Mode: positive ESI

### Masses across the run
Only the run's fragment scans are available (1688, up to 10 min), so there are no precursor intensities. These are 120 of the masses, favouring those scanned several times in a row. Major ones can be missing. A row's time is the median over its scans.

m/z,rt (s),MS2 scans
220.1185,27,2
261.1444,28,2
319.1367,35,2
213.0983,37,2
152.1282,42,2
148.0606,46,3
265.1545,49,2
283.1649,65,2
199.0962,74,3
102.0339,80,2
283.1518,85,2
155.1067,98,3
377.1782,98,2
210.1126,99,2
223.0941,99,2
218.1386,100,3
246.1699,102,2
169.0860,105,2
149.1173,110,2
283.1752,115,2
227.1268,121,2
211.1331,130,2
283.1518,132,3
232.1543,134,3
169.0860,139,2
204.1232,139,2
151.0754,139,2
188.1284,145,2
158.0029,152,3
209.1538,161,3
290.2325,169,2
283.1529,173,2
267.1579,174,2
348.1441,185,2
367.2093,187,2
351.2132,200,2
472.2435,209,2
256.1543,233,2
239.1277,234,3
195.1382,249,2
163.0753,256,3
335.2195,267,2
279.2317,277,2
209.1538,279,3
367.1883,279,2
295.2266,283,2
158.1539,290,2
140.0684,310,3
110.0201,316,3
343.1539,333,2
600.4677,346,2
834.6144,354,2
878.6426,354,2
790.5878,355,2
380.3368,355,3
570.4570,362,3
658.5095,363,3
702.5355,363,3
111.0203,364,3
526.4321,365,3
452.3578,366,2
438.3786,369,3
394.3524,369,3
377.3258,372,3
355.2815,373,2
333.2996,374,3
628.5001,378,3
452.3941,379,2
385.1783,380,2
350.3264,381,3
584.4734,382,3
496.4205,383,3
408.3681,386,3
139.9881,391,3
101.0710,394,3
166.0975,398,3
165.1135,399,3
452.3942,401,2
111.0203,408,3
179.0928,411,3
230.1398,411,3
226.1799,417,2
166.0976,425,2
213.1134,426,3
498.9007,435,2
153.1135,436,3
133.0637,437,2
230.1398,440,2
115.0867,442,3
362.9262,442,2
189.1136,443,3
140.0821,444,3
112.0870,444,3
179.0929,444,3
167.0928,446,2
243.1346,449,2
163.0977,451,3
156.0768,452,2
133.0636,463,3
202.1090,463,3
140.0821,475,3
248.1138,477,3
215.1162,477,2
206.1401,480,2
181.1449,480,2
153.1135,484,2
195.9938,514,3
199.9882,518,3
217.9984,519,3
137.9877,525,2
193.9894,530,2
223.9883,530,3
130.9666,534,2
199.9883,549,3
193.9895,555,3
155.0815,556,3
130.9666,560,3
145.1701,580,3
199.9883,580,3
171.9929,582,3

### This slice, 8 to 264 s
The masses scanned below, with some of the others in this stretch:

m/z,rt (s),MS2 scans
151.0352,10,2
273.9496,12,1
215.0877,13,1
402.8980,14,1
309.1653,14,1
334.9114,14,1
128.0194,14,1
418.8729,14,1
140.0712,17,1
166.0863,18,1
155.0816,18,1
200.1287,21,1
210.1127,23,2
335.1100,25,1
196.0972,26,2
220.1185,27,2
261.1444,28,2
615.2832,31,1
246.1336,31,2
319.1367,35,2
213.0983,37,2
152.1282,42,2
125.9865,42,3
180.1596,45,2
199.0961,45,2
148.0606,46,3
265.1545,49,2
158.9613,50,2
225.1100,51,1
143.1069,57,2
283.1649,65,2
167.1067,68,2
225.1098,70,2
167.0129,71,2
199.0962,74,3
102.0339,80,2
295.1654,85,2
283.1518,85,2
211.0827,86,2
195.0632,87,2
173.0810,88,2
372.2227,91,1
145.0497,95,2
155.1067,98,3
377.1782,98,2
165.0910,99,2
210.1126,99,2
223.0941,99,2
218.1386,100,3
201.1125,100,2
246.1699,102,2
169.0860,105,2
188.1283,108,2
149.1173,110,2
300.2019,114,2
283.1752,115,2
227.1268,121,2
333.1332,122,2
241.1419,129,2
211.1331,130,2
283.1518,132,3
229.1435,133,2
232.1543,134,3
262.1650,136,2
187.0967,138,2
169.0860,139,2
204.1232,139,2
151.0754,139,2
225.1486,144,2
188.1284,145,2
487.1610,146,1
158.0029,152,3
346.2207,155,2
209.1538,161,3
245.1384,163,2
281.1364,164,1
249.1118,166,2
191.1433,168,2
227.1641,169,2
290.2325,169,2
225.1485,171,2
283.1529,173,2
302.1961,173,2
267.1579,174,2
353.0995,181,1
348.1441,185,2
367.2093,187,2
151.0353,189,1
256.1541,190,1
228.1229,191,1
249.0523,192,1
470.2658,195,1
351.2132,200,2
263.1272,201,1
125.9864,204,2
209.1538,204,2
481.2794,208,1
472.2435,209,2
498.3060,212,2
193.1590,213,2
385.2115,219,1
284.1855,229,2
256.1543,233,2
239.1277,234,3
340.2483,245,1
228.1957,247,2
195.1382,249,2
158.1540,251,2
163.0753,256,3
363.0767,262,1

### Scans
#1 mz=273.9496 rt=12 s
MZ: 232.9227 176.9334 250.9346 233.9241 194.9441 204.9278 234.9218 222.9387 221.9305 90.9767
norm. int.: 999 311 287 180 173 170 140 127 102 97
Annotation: Likely inorganic or metal-containing ion.

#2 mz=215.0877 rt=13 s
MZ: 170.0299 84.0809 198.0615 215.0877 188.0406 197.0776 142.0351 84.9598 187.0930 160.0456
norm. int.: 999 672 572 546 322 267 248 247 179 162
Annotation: Neutral losses: NH3 to 198.0615, H2O to 197.0776, CO to 187.0930, C2H7N to 170.0299.

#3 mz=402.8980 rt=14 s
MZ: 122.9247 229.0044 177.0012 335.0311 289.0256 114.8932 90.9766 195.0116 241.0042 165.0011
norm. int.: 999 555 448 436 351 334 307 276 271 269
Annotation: Not annotated.

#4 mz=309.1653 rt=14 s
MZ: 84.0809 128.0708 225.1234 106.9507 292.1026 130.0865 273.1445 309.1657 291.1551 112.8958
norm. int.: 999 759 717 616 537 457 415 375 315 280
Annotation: [M+H]+ of C12H24N2O7; a weak lead is fructosyl-lysine, NC(CCCCNCC(=O)C(O)C(O)C(O)CO)C(=O)O or something close to it.
Fragment ions:
- 309.1657 precursor
- 291.1551 C12H23N2O6+ (H2O lost)
- 273.1445 C12H21N2O5+ (2 H2O lost)
- 225.1234 C11H17N2O3+
- 130.0865 C6H12NO2+
- 128.0708 C6H10NO2+
- 84.0809 C5H10N+
Possible structures for C12H24N2O7 [M+H]+ (probability):
- fructosyl-lysine, NC(CCCCNCC(=O)C(O)C(O)C(O)CO)C(=O)O: 0.44
- NC(CCCCNC1(CO)OC(CO)C(O)C1O)C(=O)O: 0.05
- NC(CCCCNCC1(O)OCC(O)C(O)C1O)C(=O)O: 0.04
- NCCCCC(NCC1(O)OC(CO)C(O)C1O)C(=O)O: 0.04
- NCCCCC(NCC(=O)C(O)C(O)C(O)CO)C(=O)O: 0.03
- none of these: 0.40

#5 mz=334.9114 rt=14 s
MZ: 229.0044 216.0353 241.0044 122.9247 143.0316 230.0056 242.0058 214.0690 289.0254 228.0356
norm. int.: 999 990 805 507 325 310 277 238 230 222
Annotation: Likely inorganic or metal-containing ion. A better scan would help confirm this.

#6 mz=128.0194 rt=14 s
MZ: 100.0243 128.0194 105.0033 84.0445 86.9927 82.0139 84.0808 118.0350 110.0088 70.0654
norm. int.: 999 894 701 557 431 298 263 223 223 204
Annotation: Probably not a sample metabolite as such: magnesium adduct ion, MgC3H6NO3+.

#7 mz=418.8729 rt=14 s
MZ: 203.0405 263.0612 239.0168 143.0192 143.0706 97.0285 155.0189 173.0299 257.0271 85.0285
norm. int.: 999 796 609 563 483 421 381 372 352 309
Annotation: Low-mass fragments fit 143.0706 C7H11O3+, 97.0285 C5H5O2+, 85.0285 C4H5O2+.

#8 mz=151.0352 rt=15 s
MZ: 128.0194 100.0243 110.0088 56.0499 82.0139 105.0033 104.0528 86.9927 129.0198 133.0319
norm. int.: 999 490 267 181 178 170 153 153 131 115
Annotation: Probably not a sample metabolite as such: magnesium adduct ion, MgC5H7N2O2+. A better scan would help confirm this.

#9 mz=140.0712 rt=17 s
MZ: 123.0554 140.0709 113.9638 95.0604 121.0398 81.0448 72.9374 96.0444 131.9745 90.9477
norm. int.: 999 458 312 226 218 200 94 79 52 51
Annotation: Ion formula probably C7H10NO2+. The call may need more than this one scan. Some main peaks are unassigned, so the spectrum may be mixed.

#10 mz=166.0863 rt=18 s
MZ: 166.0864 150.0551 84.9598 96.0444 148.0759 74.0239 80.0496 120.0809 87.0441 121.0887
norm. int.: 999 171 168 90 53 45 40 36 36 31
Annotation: Likely formula C9H11NO2 ([M+H]+, ion C9H12NO2+).
Fragment ions:
- 166.0864 precursor
- 150.0551 C8H8NO2+ (CH4 lost)
- 148.0759 C9H10NO+ (H2O lost)
- 121.0887 C8H11N+•
- 120.0809 C8H10N+ (CH2O2 lost)
- 96.0444 C5H6NO+ (C4H6O lost)
- 87.0441 C4H7O2+ (C5H5N lost)
- 80.0496 C5H6N+ (C4H6O2 lost)
- 74.0239 C2H4NO2+ (C7H8 lost)
Possible structures for C9H11NO2 [M+H]+ (probability):
- 4-(Dimethylamino)benzoic acid, CN(C)c1ccc(C(=O)O)cc1: 0.17
- none of these: 0.83

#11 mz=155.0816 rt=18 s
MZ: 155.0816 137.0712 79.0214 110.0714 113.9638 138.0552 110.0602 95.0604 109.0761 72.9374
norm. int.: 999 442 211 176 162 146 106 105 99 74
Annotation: Likely formula C7H10N2O2 ([M+H]+, ion C7H11N2O2+). A better scan would help confirm this.
Fragment ions:
- 155.0816 precursor
- 138.0552 C7H8NO2+ (NH3 lost)
- 137.0712 C7H9N2O+ (H2O lost)
- 110.0602 C6H8NO+ (CH3NO lost)
- 109.0761 C6H9N2+ (CH2O2 lost)
- 95.0604 C5H7N2+ (C2H4O2 lost)

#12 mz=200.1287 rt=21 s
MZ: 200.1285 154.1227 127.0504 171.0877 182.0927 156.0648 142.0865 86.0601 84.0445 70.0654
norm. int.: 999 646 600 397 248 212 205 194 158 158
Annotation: Likely formula C10H17NO3 ([M+H]+, ion C10H18NO3+).
Fragment ions:
- 200.1285 precursor
- 156.0648 C7H10NO3+ (C3H8 lost)
- 154.1227 C9H16NO+ (CH2O2 lost)
- 142.0865 C7H12NO2+ (C3H6O lost)
- 86.0601 C4H8NO+
- 84.0445 C4H6NO+
- 70.0654 C4H8N+

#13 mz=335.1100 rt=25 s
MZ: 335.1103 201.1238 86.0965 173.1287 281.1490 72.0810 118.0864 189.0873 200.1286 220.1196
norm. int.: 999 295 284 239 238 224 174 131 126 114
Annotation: Low-mass fragments fit 173.1287 C8H17N2O2+, 118.0864 C5H12NO2+, 86.0965 C5H12N+, 72.0810 C4H10N+.

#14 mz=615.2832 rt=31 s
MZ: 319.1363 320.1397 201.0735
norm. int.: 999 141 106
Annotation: No confident match or formula.

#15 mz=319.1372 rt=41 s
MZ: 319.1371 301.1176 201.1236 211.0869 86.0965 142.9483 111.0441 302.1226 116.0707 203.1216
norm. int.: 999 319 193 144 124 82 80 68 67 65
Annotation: Low-mass fragments fit 116.0707 C5H10NO2+, 111.0441 C6H7O2+, 86.0965 C5H12N+.

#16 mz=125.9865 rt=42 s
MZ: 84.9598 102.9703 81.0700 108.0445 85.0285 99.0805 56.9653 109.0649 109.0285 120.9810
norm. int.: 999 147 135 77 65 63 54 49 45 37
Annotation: Probably not a sample metabolite as such: calcium adduct ion, CaC3H4NO2+.

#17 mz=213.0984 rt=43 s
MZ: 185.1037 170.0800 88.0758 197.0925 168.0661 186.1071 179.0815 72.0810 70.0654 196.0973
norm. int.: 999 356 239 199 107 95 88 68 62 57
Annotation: Likely formula C8H12N4O3 ([M+H]+, ion C8H13N4O3+).
Fragment ions:
- 185.1037 C7H13N4O2+ (CO lost)
- 170.0800 C6H10N4O2+•
- 88.0758 C4H10NO+
- 72.0810 C4H10N+
- 70.0654 C4H8N+
Possible structures for C8H12N4O3 [M+H]+ (probability):
- CN(C=O)c1c(N)n(C)c(=O)n(C)c1=O: 0.48
- none of these: 0.52

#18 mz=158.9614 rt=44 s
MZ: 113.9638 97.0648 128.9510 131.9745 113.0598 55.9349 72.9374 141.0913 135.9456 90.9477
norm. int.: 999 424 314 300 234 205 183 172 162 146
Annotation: Likely salt cluster ion.

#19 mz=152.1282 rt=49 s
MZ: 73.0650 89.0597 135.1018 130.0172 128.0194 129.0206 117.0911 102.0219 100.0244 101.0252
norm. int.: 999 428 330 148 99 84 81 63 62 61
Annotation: Tentatively 2-(2-Ethoxyethoxy)ethanol, CCOCCOCCO (C6H14O3, [M+NH4]+).
Fragment ions:
- 135.1018 C6H15O3+ (NH3 lost)
- 117.0911 C6H13O2+ (H2O + NH3 lost)
- 89.0597 C4H9O2+
- 73.0650 C4H9O+
Possible structures for C6H14O3 [M+NH4]+ (probability):
- 2-(2-Ethoxyethoxy)ethanol, CCOCCOCCO: 0.70
- none of these: 0.30

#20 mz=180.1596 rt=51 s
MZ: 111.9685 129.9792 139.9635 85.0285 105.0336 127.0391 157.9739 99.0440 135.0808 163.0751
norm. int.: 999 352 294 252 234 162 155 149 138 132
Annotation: Likely inorganic or metal-containing ion. A better scan would help confirm this.

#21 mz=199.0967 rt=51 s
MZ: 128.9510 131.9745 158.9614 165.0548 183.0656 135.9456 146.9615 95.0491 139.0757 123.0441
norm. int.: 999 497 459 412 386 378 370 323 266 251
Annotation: Composition C10H15O4+; not identified further. A better scan would help confirm this. Some main peaks are unassigned, so the spectrum may be mixed.

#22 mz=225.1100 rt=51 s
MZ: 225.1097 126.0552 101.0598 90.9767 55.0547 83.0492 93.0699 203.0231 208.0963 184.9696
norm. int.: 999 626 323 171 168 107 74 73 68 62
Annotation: Ion formula probably C10H18NaO4+. Another ion of the same compound would help confirm this.

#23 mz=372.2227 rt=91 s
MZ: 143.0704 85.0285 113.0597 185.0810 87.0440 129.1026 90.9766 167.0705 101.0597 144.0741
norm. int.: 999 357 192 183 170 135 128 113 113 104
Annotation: Ion formula probably C15H34NO9+.
Fragment ions:
- 185.0810 C9H13O4+
- 167.0705 C9H11O3+
- 143.0704 C7H11O3+
- 113.0597 C6H9O2+
- 101.0597 C5H9O2+
- 87.0440 C4H7O2+
- 85.0285 C4H5O2+
Possible structures for C15H30O9 [M+NH4]+ (probability):
- CC(O)COCC1OC(O)C(OCC(C)O)C(OCC(C)O)C1O: 0.14
- none of these: 0.86

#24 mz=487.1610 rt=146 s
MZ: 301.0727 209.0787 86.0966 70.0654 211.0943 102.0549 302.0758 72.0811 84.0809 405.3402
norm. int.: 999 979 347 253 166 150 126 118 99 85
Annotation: Low-mass fragments fit 102.0549 C4H8NO2+, 86.0966 C5H12N+, 84.0809 C5H10N+, 72.0811 C4H10N+, 70.0654 C4H8N+.

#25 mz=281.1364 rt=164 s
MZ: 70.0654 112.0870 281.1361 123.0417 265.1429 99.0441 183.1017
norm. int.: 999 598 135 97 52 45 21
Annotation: Low-mass fragments fit 112.0870 C5H10N3+, 70.0654 C4H8N+. Candidate ion formulas, none certain: C11H17N6O3+, score 0.37.

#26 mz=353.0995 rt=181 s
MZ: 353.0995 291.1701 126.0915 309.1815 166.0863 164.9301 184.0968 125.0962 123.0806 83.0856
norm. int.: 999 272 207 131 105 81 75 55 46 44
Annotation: Low-mass fragments fit 126.0915 C7H12NO+, 125.0962 C8H13O+, 123.0806 C8H11O+, 83.0856 C6H11+.

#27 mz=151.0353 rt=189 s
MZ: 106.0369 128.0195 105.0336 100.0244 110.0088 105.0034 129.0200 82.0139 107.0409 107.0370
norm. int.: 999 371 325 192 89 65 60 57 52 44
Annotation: Probably not a sample metabolite as such: magnesium adduct ion, MgC5H7N2O2+.

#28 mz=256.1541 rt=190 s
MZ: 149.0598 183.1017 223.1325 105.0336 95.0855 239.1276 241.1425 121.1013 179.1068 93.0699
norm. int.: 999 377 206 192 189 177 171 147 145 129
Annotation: Likely formula C13H18O4 ([M+NH4]+, ion C13H22NO4+). Likely class: Benzene and substituted derivatives.
Fragment ions:
- 239.1276 C13H19O4+ (NH3 lost)
- 183.1017 C10H15O3+ (C3H7NO lost)
- 179.1068 C11H15O2+ (C2H7NO2 lost)
- 121.1013 C9H13+
- 105.0336 C7H5O+
- 95.0855 C7H11+
- 93.0699 C7H9+
Possible structures for C13H18O4 [M+NH4]+ (probability):
- 2-(2-ethoxyethoxy)ethyl benzoate, CCOCCOCCOC(=O)c1ccccc1: 0.22
- none of these: 0.78

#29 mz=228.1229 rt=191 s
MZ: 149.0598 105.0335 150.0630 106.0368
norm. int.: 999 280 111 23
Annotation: Likely 2-(2-Hydroxyethoxy)ethyl benzoate, O=C(OCCOCCO)c1ccccc1 (C11H14O4, [M+NH4]+). Likely class: Benzene and substituted derivatives.
Fragment ions:
- 149.0598 C9H9O2+ (piece *CCOC(=O)c1ccccc1)
- 105.0335 C7H5O+ benzoyl
Possible structures for C11H14O4 [M+NH4]+ (probability):
- 2-(2-Hydroxyethoxy)ethyl benzoate, O=C(OCCOCCO)c1ccccc1: 0.82
- none of these: 0.18

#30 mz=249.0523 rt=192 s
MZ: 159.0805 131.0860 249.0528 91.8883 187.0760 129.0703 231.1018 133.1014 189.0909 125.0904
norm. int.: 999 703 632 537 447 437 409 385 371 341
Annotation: Comes out with scan 29, and the two masses fit one molecule, C11H14O4, as [M+NH4]+ there and [M+K]+ here. That would make the ion C11H14KO4+.
Fragment ions:
- 249.0528 precursor
- 159.0805 C11H11O+
- 131.0860 C10H11+
- 129.0703 C10H9+

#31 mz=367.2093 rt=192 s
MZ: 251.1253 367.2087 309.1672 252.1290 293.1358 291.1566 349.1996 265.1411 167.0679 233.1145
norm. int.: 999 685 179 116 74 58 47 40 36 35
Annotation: Likely formula C18H32O6 ([M+Na]+, ion C18H32NaO6+).
Fragment ions:
- 367.2087 precursor
- 349.1996 C18H30NaO5+ (H2O lost)
- 309.1672 C15H26NaO5+ (C3H6O lost)
- 293.1358 C14H22NaO5+ (C4H10O lost)
- 291.1566 C15H24NaO4+ (C3H8O2 lost)
- 265.1411 C13H22NaO4+
- 251.1253 C12H20NaO4+

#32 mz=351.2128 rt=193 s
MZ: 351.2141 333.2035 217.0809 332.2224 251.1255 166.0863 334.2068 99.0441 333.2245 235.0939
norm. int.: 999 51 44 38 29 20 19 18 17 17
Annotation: Ion formula probably C18H32NaO5+. A better scan would help confirm this.
Fragment ions:
- 351.2141 precursor
- 333.2035 C18H30NaO4+ (H2O lost)
- 251.1255 C12H20NaO4+
- 235.0939 C11H16NaO4+
- 99.0441 C5H7O2+

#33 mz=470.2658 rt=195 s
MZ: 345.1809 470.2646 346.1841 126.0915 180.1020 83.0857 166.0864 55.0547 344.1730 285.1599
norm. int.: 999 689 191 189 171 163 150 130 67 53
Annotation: Ion formula probably C26H36N3O5+. May be an in-source fragment.
Fragment ions:
- 470.2646 precursor
- 345.1809 C19H25N2O4+
- 285.1599 C17H21N2O2+
- 180.1020 C10H14NO2+
- 166.0864 C9H12NO2+
- 126.0915 C7H12NO+
- 83.0857 C6H11+
- 55.0547 C4H7+

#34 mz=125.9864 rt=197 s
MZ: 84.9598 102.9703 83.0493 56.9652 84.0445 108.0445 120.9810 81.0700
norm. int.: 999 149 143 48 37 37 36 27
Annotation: Probably not a sample metabolite as such: calcium adduct ion, CaC3H4NO2+.

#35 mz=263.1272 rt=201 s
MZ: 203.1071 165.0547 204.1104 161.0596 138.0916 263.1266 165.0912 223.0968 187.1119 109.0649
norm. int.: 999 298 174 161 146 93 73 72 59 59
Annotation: Likely formula C15H18O4 ([M+H]+, ion C15H19O4+).
Fragment ions:
- 263.1266 precursor
- 223.0968 C12H15O4+ (C3H4 lost)
- 203.1071 C13H15O2+ (C2H4O2 lost)
- 187.1119 C13H15O+ (C2H4O3 lost)
- 165.0912 C10H13O2+ (C5H6O2 lost)
- 165.0547 C9H9O3+ (C6H10O lost)
- 161.0596 C10H9O2+
- 109.0649 C7H9O+

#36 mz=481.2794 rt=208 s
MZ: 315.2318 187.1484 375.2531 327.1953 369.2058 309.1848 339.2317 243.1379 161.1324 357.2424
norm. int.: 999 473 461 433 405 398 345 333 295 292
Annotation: Ion formula probably C26H41O8+.
Fragment ions:
- 375.2531 C23H35O4+
- 369.2058 C23H29O4+
- 357.2424 C23H33O3+
- 339.2317 C23H31O2+
- 315.2318 C21H31O2+
- 243.1379 C16H19O2+
- 187.1484 C14H19+
- 161.1324 C12H17+

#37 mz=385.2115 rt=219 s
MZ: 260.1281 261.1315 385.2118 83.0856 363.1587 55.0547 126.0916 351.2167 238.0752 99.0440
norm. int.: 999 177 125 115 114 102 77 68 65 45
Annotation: Low-mass fragments fit 126.0916 C7H12NO+, 83.0856 C6H11+, 55.0547 C4H7+.

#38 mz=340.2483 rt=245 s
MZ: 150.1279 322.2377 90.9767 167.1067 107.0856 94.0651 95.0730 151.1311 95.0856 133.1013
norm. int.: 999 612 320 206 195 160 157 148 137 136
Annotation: Likely formula C19H33NO4 ([M+H]+, ion C19H34NO4+).
Fragment ions:
- 322.2377 C19H32NO3+ (H2O lost)
- 167.1067 C10H15O2+
- 150.1279 C10H16N+
- 133.1013 C10H13+
- 107.0856 C8H11+
- 95.0856 C7H11+
- 94.0651 C6H8N+

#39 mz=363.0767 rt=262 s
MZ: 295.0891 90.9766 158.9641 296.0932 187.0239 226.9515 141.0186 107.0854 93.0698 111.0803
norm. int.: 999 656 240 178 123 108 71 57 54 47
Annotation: Likely inorganic or metal-containing ion.

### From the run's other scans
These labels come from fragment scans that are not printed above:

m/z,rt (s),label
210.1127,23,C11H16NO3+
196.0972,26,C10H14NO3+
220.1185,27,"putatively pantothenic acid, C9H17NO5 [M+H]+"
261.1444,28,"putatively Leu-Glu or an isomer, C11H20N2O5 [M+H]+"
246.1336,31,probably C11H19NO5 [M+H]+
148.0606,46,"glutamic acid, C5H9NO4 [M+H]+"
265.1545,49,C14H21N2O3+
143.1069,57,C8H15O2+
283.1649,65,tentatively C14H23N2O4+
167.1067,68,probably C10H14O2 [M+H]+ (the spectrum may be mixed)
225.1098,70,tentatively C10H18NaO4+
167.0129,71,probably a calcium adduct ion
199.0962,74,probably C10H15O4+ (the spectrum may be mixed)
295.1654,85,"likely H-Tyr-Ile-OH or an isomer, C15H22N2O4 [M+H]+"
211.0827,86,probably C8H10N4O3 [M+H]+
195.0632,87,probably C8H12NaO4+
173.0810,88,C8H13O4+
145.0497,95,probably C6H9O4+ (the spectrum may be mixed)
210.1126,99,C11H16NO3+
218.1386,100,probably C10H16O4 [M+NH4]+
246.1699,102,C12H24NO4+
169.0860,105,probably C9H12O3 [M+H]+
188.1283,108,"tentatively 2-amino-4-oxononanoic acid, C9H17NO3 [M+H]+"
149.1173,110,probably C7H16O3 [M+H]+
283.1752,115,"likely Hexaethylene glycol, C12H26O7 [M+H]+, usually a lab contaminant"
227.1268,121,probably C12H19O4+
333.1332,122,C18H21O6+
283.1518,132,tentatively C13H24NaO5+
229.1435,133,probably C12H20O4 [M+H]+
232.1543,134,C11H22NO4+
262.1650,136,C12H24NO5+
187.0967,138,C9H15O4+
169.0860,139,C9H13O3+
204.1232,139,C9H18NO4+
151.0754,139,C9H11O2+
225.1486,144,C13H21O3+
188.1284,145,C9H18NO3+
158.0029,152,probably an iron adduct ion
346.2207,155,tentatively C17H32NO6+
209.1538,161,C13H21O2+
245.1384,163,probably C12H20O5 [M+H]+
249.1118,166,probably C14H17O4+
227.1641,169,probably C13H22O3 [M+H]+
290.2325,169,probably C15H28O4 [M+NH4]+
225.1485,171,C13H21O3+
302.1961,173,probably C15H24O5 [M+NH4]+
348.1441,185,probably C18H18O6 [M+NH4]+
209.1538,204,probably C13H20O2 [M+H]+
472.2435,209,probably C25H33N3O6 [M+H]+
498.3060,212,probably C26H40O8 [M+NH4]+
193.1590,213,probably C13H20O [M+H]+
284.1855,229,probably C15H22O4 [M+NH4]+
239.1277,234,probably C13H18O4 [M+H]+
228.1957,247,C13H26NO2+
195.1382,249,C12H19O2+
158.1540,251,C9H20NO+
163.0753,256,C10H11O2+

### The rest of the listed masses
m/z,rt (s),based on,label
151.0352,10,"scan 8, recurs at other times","probably a magnesium adduct ion (perhaps background, or a peak's tail)"
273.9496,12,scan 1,probably an inorganic or metal-containing ion
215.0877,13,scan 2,unknown
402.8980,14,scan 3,unknown
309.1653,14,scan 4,"tentatively fructosyl-lysine or an isomer, C12H24N2O7 [M+H]+"
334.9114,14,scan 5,probably an inorganic or metal-containing ion
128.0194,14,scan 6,probably a magnesium adduct ion
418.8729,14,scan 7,unknown
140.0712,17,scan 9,tentatively C7H10NO2+ (the spectrum may be mixed)
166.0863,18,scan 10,probably C9H11NO2 [M+H]+
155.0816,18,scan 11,probably C7H10N2O2 [M+H]+
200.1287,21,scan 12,probably C10H17NO3 [M+H]+
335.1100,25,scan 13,unknown
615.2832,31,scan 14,unknown
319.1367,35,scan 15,unknown
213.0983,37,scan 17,probably C8H12N4O3 [M+H]+
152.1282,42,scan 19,"tentatively 2-(2-Ethoxyethoxy)ethanol, C6H14O3 [M+NH4]+, usually a lab contaminant"
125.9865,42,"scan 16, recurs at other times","probably a calcium adduct ion (perhaps background, or a peak's tail)"
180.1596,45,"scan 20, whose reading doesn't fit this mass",unknown
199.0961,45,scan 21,probably C10H15O4+ (the spectrum may be mixed)
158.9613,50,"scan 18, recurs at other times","probably a salt cluster ion (perhaps background, or a peak's tail)"
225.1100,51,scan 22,tentatively C10H18NaO4+
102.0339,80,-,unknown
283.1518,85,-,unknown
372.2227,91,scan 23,tentatively C15H34NO9+
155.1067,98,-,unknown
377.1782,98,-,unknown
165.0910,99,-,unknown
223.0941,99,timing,probably [M+Na]+ of the molecule that gives 218.1386 (C10H16O4)
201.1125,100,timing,probably [M+H]+ of the molecule that gives 218.1386 (C10H16O4)
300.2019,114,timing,"probably [M+NH4]+ of the molecule that gives 283.1752 (likely Hexaethylene glycol), usually a lab contaminant"
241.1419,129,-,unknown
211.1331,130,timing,probably [M+H-H2O]+ of the molecule that gives 229.1435 (C12H20O4)
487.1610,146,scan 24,unknown
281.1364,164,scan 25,unknown
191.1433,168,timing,probably [M+H-2H2O]+ of the molecule that gives 227.1641 (C13H22O3)
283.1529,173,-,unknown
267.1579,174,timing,probably [M+H-H2O]+ of the molecule that gives 302.1961 (C15H24O5)
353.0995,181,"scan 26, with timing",probably [M+Na]+ of the molecule that gives 348.1441 (C18H18O6)
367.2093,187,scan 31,probably C18H32O6 [M+Na]+
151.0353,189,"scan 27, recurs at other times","probably a magnesium adduct ion (perhaps background, or a peak's tail)"
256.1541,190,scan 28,probably C13H18O4 [M+NH4]+
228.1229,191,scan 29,"likely 2-(2-Hydroxyethoxy)ethyl benzoate, C11H14O4 [M+NH4]+, usually a lab contaminant"
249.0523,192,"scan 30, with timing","probably [M+K]+ of the molecule that gives 228.1229 (likely 2-(2-Hydroxyethoxy)ethyl benzoate), usually a lab contaminant"
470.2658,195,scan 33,tentatively C26H36N3O5+
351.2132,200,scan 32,tentatively C18H32NaO5+
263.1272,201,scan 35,probably C15H18O4 [M+H]+
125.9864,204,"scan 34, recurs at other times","probably a calcium adduct ion (perhaps background, or a peak's tail)"
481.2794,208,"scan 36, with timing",probably [M+H]+ of the molecule that gives 498.3060 (C26H40O8)
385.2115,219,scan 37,unknown
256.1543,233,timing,probably [M+NH4]+ of the molecule that gives 239.1277 (C13H18O4)
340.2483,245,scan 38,probably C19H33NO4 [M+H]+
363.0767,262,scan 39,probably an inorganic or metal-containing ion

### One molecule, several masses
- At 100 s, 3 masses probably come from one molecule, C10H16O4: 218.1386 [M+NH4]+, 201.1125 [M+H]+ and 223.0941 [M+Na]+.
- At 115 s, 2 masses probably come from one molecule, likely Hexaethylene glycol (C12H26O7), usually a lab contaminant: 283.1752 [M+H]+ and 300.2019 [M+NH4]+.
- At 133 s, 2 masses probably come from one molecule, C12H20O4: 229.1435 [M+H]+ and 211.1331 [M+H-H2O]+.
- At 169 s, 2 masses probably come from one molecule, C13H22O3: 227.1641 [M+H]+ and 191.1433 [M+H-2H2O]+.
- At 173 s, 2 masses probably come from one molecule, C15H24O5: 302.1961 [M+NH4]+ and 267.1579 [M+H-H2O]+.
- At 185 s, 2 masses probably come from one molecule, C18H18O6: 348.1441 [M+NH4]+ and 353.0995 [M+Na]+.
- At 191 s, 2 masses probably come from one molecule, likely 2-(2-Hydroxyethoxy)ethyl benzoate (C11H14O4), usually a lab contaminant: 228.1229 [M+NH4]+ and 249.0523 [M+K]+.
- At 212 s, 2 masses probably come from one molecule, C26H40O8: 498.3060 [M+NH4]+ and 481.2794 [M+H]+.
- At 234 s, 2 masses probably come from one molecule, C13H18O4: 239.1277 [M+H]+ and 256.1543 [M+NH4]+.